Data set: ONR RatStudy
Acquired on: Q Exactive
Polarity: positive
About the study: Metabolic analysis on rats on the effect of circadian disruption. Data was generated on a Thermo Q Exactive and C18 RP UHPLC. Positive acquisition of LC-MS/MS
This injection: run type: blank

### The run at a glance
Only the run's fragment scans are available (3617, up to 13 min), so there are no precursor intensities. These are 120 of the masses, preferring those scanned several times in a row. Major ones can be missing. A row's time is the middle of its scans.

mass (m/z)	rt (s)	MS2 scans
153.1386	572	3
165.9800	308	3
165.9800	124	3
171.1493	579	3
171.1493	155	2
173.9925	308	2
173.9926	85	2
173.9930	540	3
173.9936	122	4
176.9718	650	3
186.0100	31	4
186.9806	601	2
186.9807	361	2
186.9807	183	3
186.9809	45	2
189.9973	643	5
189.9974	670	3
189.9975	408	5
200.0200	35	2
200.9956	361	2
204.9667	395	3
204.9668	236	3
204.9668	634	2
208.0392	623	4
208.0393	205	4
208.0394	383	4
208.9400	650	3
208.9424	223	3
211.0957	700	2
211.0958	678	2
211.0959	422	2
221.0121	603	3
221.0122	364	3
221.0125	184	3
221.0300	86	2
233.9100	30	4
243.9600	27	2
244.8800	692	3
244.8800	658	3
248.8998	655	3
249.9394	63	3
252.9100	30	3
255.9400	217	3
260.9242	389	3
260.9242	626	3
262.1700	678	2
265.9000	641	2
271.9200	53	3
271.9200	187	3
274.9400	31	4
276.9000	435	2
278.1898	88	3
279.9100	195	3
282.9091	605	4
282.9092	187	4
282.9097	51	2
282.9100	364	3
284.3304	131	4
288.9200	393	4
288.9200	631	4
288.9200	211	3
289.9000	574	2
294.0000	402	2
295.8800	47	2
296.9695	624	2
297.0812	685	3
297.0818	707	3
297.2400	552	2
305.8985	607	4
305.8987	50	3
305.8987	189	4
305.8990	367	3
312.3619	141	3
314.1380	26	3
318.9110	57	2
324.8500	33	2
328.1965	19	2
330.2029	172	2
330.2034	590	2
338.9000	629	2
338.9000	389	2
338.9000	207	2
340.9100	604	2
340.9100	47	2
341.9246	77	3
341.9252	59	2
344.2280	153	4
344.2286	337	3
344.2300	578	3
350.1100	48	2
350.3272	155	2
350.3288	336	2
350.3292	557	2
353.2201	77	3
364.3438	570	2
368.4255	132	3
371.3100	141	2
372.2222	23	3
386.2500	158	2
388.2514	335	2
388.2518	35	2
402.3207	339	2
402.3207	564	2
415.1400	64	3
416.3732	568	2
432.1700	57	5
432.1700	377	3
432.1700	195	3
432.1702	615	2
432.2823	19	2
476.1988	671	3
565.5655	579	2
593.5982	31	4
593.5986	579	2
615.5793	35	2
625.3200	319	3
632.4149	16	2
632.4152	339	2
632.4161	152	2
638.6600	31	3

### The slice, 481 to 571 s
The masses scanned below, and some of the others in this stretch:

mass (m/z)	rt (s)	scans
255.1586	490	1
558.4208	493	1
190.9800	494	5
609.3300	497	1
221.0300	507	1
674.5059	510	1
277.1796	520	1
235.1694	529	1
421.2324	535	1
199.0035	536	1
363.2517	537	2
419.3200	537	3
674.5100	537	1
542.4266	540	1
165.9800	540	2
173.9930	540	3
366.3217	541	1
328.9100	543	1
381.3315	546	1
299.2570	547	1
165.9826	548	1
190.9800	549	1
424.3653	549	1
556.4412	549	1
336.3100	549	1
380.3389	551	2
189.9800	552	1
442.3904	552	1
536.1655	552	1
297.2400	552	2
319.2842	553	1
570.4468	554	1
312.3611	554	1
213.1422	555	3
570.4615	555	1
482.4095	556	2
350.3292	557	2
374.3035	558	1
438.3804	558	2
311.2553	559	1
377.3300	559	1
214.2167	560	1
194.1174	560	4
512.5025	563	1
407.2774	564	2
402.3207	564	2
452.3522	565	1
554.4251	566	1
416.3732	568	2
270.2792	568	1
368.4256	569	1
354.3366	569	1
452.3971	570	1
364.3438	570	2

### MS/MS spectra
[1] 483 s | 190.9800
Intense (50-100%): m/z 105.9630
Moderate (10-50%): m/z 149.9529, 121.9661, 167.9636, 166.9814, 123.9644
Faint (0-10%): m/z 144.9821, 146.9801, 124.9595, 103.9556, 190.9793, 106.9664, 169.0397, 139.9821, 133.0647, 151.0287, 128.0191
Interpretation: Likely inorganic or metal-containing ion. (p = 0.80)

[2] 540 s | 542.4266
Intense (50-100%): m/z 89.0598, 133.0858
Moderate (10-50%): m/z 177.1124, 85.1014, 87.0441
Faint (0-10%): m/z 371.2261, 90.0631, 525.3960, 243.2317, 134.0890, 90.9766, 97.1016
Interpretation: Ion C27H60NO9+, likely [M+NH4]+ of C27H56O9; structure open. (p = 0.96). Likely class: Organooxygen compounds.
Candidates for C27H56O9 [M+NH4]+, with the chance of each: CCCCCCCCCCCOCCOCCOCCOCCOCCOCCOCCOCCO: 18% | CCCCCCCCCC(C)OCCOCCOCCOCCOCCOCCOCCOCCO (in silico): 10% | CCCCCCCCC(CC)OCCOCCOCCOCCOCCOCCOCCOCCO (in silico): 4% | not listed: 68%
Peak assignments: 85.1014 C6H13+ | 87.0441 C4H7O2+ | 89.0598 C4H9O2+ | 133.0858 C6H13O3+ | 177.1124 C8H17O4+ | 371.2261 C16H35O9+

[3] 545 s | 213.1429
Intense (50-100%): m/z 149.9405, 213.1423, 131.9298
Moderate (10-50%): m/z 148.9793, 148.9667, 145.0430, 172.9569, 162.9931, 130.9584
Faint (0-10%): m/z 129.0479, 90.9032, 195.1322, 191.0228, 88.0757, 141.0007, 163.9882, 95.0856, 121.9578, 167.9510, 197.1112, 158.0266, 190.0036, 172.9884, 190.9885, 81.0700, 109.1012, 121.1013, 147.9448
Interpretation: No confident formula. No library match.

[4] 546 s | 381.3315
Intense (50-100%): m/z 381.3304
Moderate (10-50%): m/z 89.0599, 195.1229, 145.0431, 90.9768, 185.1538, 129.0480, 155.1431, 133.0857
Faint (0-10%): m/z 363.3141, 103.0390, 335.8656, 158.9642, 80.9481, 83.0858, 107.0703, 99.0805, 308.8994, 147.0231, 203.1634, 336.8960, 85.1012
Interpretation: No confident formula. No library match.

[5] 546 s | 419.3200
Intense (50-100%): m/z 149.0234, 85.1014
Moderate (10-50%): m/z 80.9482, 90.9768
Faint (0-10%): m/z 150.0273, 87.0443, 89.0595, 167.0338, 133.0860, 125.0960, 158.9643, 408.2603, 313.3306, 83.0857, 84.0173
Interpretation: No confident formula. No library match.

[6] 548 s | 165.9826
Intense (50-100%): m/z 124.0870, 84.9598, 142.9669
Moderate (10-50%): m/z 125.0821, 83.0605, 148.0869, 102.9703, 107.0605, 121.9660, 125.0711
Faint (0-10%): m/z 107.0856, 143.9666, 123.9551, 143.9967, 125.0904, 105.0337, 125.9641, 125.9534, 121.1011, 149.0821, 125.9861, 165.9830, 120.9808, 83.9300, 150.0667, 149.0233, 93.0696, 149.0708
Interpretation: No confident formula. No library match.

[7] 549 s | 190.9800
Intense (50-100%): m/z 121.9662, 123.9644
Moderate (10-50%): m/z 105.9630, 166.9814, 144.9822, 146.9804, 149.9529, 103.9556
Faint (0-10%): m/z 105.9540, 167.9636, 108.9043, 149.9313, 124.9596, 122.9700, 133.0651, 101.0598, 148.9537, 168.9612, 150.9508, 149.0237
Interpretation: Likely inorganic or metal-containing ion. (p = 0.80)

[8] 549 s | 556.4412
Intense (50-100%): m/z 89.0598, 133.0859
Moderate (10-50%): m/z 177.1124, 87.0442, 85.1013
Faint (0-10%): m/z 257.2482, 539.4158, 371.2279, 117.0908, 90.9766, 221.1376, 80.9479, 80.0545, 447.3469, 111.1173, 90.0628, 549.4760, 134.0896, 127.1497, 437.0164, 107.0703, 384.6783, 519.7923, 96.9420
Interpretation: [M+NH4]+ of C28H58O9; a weak lead is Octaethylene glycol monododecyl ether, CCCCCCCCCCCCOCCOCCOCCOCCOCCOCCOCCOCCO or something close to it. (p = 0.53). Likely class: Organooxygen compounds.
Candidates for C28H58O9 [M+NH4]+, with the chance of each: Octaethylene glycol monododecyl ether, CCCCCCCCCCCCOCCOCCOCCOCCOCCOCCOCCOCCO: 35% | not listed: 65%
Peak assignments: 85.1013 C6H13+ | 87.0442 C4H7O2+ | 89.0598 C4H9O2+ | 117.0908 C6H13O2+ | 133.0859 C6H13O3+ | 177.1124 C8H17O4+ | 257.2482 C16H33O2+ | 371.2279 C16H35O9+ | 539.4158 C28H59O9+

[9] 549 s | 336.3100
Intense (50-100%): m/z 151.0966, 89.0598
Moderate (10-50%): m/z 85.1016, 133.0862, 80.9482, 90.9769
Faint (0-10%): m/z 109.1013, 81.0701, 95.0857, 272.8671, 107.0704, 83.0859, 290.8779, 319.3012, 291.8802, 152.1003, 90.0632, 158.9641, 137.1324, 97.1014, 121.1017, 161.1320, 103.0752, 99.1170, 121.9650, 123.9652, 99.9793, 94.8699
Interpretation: Triethylene Glycol Monododecyl Ether, CCCCCCCCCCCCOCCOCCOCCO or a close isomer (C18H38O4, [M+NH4]+). (p = 0.92). Likely class: Organooxygen compounds.
Candidates for C18H38O4 [M+NH4]+, with the chance of each: Triethylene Glycol Monododecyl Ether, CCCCCCCCCCCCOCCOCCOCCO: 38% | 2-[2-(2-dodecan-2-yloxyethoxy)ethoxy]ethanol, CCCCCCCCCCC(C)OCCOCCOCCO: 5% | 2-[2-(2-dodecan-3-yloxyethoxy)ethoxy]ethanol, CCCCCCCCCC(CC)OCCOCCOCCO: 4% | not listed: 53%
Peak assignments: 81.0701 C6H9+ | 83.0859 C6H11+ | 85.1016 C6H13+ | 95.0857 C7H11+ | 107.0704 C4H11O3+ | 109.1013 C8H13+ | 151.0966 C6H15O4+

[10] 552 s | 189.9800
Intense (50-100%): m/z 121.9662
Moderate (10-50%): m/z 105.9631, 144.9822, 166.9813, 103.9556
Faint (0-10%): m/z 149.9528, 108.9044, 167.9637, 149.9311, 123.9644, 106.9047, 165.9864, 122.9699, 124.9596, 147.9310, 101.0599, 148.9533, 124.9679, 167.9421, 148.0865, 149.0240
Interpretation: Likely inorganic or metal-containing ion. (p = 0.80)

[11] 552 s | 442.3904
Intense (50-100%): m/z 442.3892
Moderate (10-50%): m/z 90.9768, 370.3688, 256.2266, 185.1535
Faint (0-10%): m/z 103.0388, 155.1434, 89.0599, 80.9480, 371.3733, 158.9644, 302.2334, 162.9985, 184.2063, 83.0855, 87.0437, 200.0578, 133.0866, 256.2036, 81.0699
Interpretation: Tentative composition C26H52NO4+. (p = 0.68).
Peak assignments: 81.0699 C6H9+ | 83.0855 C6H11+ | 87.0437 C4H7O2+ | 103.0388 C4H7O3+ | 155.1434 C10H19O+ | 184.2063 C12H26N+ | 185.1535 C11H21O2+ | 256.2266 C15H30NO2+ | 302.2334 C16H32NO4+ | 370.3688 C23H48NO2+ | 442.3892 C26H52NO4+ precursor

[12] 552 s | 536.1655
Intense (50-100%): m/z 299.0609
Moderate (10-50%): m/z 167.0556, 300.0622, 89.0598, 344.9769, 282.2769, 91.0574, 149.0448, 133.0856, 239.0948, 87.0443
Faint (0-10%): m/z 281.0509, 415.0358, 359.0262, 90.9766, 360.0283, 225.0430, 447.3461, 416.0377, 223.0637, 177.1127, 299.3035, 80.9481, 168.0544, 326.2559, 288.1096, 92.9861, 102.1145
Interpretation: Likely siloxane background ion. (p = 0.95)

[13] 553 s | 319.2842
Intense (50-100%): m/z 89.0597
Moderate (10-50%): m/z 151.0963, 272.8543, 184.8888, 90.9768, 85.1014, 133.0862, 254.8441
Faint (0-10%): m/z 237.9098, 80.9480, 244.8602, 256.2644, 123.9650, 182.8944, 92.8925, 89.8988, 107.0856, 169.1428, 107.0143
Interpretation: Elutes with scan 9, and the two masses fit one molecule, C18H38O4, as [M+NH4]+ there and [M+H]+ here. [M+H]+ of C18H38O4; probably Triethylene Glycol Monododecyl Ether, CCCCCCCCCCCCOCCOCCOCCO or a near isomer. (p = 0.76). Likely class: Organooxygen compounds.
Candidates for C18H38O4 [M+H]+, with the chance of each: Triethylene Glycol Monododecyl Ether, CCCCCCCCCCCCOCCOCCOCCO: 32% | not listed: 68%
Peak assignments: 85.1014 C6H13+ | 107.0856 C8H11+ | 151.0963 C6H15O4+

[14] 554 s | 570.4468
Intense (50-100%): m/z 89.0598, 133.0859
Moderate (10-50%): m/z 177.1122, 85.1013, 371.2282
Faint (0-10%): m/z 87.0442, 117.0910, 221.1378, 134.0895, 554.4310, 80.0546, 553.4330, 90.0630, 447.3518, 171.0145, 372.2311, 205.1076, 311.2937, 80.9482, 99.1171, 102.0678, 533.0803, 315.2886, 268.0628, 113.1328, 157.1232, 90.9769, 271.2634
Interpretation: No confident formula. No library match.

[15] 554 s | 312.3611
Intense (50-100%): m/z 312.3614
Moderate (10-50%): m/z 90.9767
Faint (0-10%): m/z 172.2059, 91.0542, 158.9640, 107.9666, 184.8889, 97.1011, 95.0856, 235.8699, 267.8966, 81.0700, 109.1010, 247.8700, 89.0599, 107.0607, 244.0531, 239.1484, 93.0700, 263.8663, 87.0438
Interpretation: No confident formula. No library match.

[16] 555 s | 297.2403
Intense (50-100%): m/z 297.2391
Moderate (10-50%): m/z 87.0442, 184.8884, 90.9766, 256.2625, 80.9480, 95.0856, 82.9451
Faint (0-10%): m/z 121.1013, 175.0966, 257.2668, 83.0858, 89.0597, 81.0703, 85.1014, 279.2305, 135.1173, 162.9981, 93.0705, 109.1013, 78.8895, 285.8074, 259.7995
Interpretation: Losses from the precursor: H2O to 279.2305. No confident formula. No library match.

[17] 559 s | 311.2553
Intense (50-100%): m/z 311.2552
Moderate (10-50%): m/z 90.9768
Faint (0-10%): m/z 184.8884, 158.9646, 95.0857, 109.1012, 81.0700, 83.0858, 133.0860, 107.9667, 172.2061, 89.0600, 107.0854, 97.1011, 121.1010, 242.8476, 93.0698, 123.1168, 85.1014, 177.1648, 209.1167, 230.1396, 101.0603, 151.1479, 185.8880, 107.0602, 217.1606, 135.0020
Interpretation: No confident formula. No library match.

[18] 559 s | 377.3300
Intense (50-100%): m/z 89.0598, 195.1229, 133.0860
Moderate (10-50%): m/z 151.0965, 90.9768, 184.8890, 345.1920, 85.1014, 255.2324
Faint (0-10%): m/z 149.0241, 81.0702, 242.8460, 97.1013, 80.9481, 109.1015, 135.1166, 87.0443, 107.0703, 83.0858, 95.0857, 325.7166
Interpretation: No confident formula. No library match.

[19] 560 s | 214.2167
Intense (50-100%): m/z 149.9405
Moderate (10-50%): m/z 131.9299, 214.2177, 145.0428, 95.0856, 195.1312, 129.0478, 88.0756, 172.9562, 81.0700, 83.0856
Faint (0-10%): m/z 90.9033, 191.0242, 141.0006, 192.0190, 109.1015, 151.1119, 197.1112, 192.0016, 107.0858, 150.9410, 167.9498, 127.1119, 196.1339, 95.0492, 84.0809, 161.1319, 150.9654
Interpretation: Tentative composition C13H28NO+.

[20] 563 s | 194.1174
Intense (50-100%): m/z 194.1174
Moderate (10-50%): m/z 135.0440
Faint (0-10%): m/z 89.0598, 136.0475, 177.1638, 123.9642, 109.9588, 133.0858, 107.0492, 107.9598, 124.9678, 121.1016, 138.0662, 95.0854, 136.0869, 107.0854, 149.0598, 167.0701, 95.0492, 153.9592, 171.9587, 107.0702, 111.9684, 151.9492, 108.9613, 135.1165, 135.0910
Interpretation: Ion formula C11H16NO2+; adduct and structure open. (p = 1.00).
Candidates for C11H16NO2 [M]+, with the chance of each: (4-carboxyphenyl)methyl-trimethylazanium, C[N+](C)(C)Cc1ccc(C(=O)O)cc1: 9% | C[N+](C)(C)CC(=O)c1ccc(O)cc1 (in silico): 5% | not listed: 86%
Peak assignments: 107.0492 C7H7O+ | 135.0440 C8H7O2+ | 194.1174 C11H16NO2+ precursor

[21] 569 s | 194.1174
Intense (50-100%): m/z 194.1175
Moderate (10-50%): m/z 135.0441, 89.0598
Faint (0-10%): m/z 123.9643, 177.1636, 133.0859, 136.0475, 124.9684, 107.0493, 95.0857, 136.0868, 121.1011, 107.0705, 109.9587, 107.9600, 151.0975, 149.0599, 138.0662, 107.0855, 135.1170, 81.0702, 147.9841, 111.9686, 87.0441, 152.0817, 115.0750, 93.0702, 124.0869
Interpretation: Ion formula C11H16NO2+; adduct and structure open. (p = 1.00).
Candidates for C11H16NO2 [M]+, with the chance of each: (4-carboxyphenyl)methyl-trimethylazanium, C[N+](C)(C)Cc1ccc(C(=O)O)cc1: 9% | C[N+](C)(C)CC(=O)c1ccc(O)cc1 (in silico): 5% | not listed: 86%
Peak assignments: 95.0857 C7H11+ | 107.0493 C7H7O+ | 121.1011 C9H13+ | 135.0441 C8H7O2+ | 194.1175 C11H16NO2+ precursor

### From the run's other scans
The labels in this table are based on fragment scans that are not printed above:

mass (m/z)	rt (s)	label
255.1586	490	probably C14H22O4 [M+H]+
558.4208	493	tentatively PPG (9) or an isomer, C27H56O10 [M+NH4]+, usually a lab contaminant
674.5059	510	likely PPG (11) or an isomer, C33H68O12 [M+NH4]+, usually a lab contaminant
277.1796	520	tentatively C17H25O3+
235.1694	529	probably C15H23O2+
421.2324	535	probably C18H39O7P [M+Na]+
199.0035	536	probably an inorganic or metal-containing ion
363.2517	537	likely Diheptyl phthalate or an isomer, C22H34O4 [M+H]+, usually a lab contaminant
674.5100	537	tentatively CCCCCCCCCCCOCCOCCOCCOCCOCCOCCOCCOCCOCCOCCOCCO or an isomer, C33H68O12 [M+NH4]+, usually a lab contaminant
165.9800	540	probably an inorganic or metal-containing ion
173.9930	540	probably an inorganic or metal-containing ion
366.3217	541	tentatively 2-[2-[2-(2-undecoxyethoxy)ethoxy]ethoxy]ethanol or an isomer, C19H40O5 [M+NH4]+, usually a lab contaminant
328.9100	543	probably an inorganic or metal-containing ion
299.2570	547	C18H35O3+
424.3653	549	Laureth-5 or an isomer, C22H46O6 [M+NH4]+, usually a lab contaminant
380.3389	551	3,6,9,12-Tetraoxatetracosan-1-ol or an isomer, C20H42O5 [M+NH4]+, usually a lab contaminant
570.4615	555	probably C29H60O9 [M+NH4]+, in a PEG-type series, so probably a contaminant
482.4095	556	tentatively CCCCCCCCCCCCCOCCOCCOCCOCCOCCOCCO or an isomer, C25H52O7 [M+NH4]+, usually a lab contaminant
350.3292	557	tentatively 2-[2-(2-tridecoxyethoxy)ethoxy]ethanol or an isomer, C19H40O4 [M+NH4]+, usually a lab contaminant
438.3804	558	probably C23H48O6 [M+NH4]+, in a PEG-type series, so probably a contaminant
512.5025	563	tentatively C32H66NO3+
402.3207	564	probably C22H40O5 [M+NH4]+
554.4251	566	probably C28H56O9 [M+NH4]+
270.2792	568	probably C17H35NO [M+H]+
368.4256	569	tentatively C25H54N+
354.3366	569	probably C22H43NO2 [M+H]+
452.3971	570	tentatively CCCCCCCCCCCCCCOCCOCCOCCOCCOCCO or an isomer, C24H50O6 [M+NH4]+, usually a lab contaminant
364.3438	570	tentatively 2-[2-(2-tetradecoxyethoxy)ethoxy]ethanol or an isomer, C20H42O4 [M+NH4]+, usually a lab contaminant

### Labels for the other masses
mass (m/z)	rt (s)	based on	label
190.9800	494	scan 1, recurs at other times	probably an inorganic or metal-containing ion (perhaps background, or a peak's tail)
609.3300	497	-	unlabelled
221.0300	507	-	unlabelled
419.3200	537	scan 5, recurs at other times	unlabelled (perhaps background, or a peak's tail)
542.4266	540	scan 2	probably C27H56O9 [M+NH4]+
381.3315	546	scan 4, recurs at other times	unlabelled (perhaps background, or a peak's tail)
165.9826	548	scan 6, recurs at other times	unlabelled (perhaps background, or a peak's tail)
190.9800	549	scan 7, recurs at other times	probably an inorganic or metal-containing ion (perhaps background, or a peak's tail)
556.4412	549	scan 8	tentatively Octaethylene glycol monododecyl ether or an isomer, C28H58O9 [M+NH4]+, usually a lab contaminant
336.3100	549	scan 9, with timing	probably [M+NH4]+ of the molecule that gives 319.2842 (likely Triethylene Glycol Monododecyl Ether or an isomer), usually a lab contaminant
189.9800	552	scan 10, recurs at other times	probably an inorganic or metal-containing ion (perhaps background, or a peak's tail)
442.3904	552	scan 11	tentatively C26H52NO4+
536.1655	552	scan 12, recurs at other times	probably a siloxane background ion (perhaps background, or a peak's tail)
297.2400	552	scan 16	unlabelled
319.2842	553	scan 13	likely Triethylene Glycol Monododecyl Ether or an isomer, C18H38O4 [M+H]+, usually a lab contaminant
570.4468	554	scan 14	unlabelled
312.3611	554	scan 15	unlabelled
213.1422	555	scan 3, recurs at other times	unlabelled (perhaps background, or a peak's tail)
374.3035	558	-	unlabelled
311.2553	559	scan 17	unlabelled
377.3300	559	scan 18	unlabelled
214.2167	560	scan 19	tentatively C13H28NO+
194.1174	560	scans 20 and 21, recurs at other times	C11H16NO2+ (perhaps background, or a peak's tail)
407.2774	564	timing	probably [M+Na]+ of the molecule that gives 402.3207 (C22H40O5)
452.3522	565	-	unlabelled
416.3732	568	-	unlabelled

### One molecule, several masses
- At 553 s, 2 masses probably come from one molecule, likely Triethylene Glycol Monododecyl Ether or an isomer (C18H38O4), usually a lab contaminant: 319.2842 [M+H]+ and 336.3100 [M+NH4]+.
- At 564 s, 2 masses probably come from one molecule, C22H40O5: 402.3207 [M+NH4]+ and 407.2774 [M+Na]+.